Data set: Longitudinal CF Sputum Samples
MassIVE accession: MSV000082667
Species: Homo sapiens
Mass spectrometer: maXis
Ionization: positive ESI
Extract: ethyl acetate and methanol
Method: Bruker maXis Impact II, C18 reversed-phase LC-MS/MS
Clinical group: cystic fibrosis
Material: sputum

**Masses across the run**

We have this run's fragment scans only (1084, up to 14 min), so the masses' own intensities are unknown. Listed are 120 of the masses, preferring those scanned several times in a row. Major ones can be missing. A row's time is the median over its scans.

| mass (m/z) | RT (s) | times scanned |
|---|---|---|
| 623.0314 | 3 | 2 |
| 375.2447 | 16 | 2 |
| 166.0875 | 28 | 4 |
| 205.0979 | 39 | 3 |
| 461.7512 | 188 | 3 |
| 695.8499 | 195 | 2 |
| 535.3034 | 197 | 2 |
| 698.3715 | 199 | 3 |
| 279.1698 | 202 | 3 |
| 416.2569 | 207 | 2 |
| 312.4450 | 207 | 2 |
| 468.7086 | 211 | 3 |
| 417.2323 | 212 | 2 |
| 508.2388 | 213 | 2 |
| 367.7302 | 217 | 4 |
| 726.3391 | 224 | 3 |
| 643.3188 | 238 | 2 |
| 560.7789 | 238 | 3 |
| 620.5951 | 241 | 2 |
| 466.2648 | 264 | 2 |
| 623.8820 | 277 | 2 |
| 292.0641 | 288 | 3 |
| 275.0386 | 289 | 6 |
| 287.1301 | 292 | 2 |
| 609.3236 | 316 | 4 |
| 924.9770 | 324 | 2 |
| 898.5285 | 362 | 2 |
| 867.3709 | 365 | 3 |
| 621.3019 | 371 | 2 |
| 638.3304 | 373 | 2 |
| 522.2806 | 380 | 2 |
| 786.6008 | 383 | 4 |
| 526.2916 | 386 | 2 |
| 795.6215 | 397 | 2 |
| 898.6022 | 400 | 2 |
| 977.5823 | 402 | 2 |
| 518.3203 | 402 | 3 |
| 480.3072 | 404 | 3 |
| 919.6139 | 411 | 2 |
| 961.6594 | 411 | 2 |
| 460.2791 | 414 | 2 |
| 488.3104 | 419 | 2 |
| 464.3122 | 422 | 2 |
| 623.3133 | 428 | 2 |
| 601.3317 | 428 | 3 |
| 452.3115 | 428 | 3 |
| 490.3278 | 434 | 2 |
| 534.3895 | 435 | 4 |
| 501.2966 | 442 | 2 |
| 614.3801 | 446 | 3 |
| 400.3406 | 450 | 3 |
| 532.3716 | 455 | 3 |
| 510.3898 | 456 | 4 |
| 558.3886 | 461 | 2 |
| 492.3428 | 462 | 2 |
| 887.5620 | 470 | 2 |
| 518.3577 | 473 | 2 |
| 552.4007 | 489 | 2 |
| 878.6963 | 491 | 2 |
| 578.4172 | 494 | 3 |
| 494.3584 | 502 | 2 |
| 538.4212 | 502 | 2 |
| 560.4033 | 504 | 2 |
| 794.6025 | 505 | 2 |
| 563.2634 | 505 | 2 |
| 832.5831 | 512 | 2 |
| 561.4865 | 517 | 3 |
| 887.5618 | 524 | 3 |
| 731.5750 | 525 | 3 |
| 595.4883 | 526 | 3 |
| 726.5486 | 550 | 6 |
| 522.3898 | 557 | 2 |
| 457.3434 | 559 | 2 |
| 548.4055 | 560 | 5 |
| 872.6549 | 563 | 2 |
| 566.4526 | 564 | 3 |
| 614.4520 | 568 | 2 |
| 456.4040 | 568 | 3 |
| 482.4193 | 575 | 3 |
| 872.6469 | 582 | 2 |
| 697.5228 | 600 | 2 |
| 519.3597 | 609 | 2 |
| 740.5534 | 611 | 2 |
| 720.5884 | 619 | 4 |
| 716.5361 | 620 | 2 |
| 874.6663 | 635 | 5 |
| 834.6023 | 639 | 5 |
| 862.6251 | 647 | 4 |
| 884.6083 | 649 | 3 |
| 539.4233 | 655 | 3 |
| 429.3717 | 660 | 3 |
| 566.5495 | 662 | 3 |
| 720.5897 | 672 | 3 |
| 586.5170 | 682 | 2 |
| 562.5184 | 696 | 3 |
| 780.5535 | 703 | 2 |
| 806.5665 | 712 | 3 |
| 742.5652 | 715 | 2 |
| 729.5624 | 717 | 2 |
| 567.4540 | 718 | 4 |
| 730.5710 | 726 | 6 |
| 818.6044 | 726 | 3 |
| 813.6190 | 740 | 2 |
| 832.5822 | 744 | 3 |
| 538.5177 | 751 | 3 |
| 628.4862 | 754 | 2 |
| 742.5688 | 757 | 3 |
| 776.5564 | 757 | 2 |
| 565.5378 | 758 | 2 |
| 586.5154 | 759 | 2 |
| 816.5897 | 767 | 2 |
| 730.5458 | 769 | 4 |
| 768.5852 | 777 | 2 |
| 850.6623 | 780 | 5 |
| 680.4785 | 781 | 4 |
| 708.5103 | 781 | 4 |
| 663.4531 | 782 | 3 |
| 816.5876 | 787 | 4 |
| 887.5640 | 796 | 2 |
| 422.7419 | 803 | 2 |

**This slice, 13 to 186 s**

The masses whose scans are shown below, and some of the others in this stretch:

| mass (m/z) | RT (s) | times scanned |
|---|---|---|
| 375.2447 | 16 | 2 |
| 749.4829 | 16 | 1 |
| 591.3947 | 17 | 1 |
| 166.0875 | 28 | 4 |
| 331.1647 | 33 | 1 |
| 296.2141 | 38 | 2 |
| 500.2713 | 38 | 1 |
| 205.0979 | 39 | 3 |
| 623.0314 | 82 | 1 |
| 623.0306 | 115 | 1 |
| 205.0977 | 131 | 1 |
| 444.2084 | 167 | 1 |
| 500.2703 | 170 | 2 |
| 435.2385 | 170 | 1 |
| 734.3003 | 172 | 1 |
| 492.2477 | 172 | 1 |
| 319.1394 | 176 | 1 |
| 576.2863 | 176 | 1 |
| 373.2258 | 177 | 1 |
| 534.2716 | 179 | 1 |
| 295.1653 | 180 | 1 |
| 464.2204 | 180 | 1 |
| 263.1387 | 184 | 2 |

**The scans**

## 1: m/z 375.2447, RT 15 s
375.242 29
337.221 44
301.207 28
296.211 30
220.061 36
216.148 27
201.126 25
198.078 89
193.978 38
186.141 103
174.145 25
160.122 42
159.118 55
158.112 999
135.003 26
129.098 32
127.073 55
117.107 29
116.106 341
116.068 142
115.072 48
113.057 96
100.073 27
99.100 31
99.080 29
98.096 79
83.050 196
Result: By mass alone: 98.096 C6H12N+, 83.050 C5H7O+. Tentative formulas, best first: C22H35N2OS+ 0.13. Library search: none.

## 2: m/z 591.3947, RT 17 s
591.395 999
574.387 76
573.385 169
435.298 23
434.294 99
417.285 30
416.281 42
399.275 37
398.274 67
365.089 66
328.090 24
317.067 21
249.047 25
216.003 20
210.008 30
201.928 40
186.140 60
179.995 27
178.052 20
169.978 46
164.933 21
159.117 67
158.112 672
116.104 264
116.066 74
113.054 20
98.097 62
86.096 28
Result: Precursor loses H2O to 573.385. By mass alone: 98.097 C6H12N+. No confident formula. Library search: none.

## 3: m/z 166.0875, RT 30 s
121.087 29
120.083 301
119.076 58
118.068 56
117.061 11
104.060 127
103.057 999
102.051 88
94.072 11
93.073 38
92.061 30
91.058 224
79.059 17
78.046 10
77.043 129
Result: Best ion formula, uncertain: C9H12NO2+. Some main peaks are unassigned, so the spectrum may be mixed.

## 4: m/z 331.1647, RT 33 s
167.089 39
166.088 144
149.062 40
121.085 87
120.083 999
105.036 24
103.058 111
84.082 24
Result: Best ion formula, uncertain: C16H24N2NaO4+. A better scan would help confirm this. Some main peaks are unassigned, so the spectrum may be mixed.

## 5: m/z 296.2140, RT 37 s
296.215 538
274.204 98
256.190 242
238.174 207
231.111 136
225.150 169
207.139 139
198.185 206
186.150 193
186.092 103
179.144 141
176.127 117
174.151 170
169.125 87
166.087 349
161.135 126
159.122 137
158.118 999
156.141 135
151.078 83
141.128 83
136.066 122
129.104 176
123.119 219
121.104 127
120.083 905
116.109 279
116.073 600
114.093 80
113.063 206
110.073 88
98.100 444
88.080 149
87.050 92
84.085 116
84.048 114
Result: No confident formula. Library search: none.

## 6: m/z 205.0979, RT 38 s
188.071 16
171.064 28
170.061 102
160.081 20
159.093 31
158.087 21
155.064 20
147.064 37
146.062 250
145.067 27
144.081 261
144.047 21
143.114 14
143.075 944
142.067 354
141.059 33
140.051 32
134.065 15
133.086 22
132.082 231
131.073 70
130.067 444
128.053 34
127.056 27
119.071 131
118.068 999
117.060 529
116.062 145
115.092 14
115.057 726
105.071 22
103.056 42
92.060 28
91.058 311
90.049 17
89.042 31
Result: Best ion formula, uncertain: C11H13N2O2+. A better scan would help confirm this. Some main peaks are unassigned, so the spectrum may be mixed.

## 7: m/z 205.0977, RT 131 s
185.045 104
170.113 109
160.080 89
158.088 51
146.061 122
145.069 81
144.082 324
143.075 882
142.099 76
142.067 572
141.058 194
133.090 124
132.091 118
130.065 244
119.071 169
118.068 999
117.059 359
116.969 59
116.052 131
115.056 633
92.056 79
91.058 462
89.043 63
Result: Best ion formula, uncertain: C11H13N2O2+. A better scan would help confirm this. Some main peaks are unassigned, so the spectrum may be mixed.

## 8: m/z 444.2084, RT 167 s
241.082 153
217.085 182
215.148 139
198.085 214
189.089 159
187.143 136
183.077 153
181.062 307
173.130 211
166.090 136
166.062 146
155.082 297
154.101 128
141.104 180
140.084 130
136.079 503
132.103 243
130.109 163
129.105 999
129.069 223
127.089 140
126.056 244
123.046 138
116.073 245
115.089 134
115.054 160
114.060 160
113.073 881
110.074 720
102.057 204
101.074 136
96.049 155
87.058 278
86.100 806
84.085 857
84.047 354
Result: By mass alone: 132.103 C6H14NO2+, 129.069 C10H9+, 126.056 C6H8NO2+, 115.054 C9H7+. No confident formula. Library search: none.

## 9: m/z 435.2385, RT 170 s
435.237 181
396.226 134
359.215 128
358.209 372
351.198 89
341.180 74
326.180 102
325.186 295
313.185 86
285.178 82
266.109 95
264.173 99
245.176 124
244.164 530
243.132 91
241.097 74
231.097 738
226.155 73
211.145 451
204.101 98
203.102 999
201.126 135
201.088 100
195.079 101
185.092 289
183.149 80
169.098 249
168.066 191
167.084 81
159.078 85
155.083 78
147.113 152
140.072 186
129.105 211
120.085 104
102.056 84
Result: By mass alone: 140.072 C7H10NO2+, 102.056 C4H8NO2+. No confident formula. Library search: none.

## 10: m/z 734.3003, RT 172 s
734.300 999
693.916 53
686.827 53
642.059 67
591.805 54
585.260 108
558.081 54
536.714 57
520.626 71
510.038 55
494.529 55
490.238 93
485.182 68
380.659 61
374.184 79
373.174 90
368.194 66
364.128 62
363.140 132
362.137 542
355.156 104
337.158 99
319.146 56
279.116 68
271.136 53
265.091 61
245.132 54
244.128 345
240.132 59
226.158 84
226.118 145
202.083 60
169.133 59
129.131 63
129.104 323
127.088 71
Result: Likely formula C29H47N7O13S ([M+H]+, ion C29H48N7O13S+). A better scan would help confirm this.
Assigned peaks:
m/z 734.300 C29H48N7O13S+ precursor
m/z 244.128 C10H18N3O4+
m/z 226.158 C16H20N+
m/z 226.118 C10H16N3O3+
m/z 169.133 C9H17N2O+
m/z 127.088 C6H11N2O+

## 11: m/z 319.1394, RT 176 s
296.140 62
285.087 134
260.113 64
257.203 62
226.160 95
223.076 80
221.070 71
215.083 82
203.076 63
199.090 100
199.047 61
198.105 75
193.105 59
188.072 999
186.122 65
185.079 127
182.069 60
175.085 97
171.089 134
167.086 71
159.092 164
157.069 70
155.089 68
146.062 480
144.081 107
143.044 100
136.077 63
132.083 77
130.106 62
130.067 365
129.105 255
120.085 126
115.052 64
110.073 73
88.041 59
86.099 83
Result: Best ion formula, uncertain: C15H19N4O4+. This spectrum alone may not be enough to confirm it.

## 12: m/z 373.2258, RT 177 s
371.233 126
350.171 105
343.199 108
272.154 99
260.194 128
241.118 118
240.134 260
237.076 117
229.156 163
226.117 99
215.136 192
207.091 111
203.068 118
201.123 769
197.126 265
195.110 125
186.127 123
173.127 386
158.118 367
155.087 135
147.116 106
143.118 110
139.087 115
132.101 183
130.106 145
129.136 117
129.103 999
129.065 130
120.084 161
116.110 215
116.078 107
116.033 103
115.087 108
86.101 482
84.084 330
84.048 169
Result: By mass alone: 129.103 C6H13N2O+, 116.033 C4H6NO3+, 115.087 C5H11N2O+. No confident formula. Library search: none.

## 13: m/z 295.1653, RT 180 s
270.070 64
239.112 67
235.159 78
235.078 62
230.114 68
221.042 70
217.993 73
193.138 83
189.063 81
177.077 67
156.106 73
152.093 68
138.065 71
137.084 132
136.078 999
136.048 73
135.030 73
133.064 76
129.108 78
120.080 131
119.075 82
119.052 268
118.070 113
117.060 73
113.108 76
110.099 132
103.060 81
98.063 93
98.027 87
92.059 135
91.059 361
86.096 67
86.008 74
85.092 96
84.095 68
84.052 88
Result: Composition C15H23N2O4+; not identified further. Some main peaks are unassigned, so the spectrum may be mixed.

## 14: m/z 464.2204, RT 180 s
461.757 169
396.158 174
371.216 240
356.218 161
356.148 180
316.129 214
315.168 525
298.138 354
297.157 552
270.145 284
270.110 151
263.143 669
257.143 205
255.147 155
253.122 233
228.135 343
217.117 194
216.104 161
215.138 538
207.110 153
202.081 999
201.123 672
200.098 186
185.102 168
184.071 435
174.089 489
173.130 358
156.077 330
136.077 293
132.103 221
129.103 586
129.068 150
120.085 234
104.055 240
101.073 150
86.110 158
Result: Precursor loses C5H8 to 396.158. By mass alone: 132.103 C6H14NO2+. Tentative formulas, best first: C23H34N3O5S+ 0.12. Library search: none.

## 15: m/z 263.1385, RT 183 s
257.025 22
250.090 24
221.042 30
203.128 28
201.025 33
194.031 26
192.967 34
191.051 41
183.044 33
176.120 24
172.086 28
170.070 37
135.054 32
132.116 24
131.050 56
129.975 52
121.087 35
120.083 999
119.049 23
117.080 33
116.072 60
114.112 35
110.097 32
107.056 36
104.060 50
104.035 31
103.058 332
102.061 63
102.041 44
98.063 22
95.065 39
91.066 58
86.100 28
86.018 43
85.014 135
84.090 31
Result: Likely formula C14H18N2O3 ([M+H]+, ion C14H19N2O3+). Some main peaks are unassigned, so the spectrum may be mixed.

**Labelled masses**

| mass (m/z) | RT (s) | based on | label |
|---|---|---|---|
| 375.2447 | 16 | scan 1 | unlabelled |
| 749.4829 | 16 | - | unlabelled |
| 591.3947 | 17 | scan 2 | unlabelled |
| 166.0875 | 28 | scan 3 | tentatively C9H12NO2+ (the spectrum may be mixed) |
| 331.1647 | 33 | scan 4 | tentatively C16H24N2NaO4+ (the spectrum may be mixed) |
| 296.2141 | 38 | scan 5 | unlabelled |
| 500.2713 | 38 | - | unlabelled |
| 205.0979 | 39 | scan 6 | tentatively C11H13N2O2+ (the spectrum may be mixed) |
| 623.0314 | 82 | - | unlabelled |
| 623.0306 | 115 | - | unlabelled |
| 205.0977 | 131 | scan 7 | tentatively C11H13N2O2+ (the spectrum may be mixed) |
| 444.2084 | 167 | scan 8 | unlabelled |
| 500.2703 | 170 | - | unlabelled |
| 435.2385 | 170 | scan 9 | unlabelled |
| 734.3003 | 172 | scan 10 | probably C29H47N7O13S [M+H]+ |
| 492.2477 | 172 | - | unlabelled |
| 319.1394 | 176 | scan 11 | tentatively C15H19N4O4+ |
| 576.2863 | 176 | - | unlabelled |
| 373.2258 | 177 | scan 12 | unlabelled |
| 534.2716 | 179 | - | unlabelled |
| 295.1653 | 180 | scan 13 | probably C15H23N2O4+ (the spectrum may be mixed) |
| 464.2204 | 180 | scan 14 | unlabelled |
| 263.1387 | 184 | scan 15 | probably C14H18N2O3 [M+H]+ (the spectrum may be mixed) |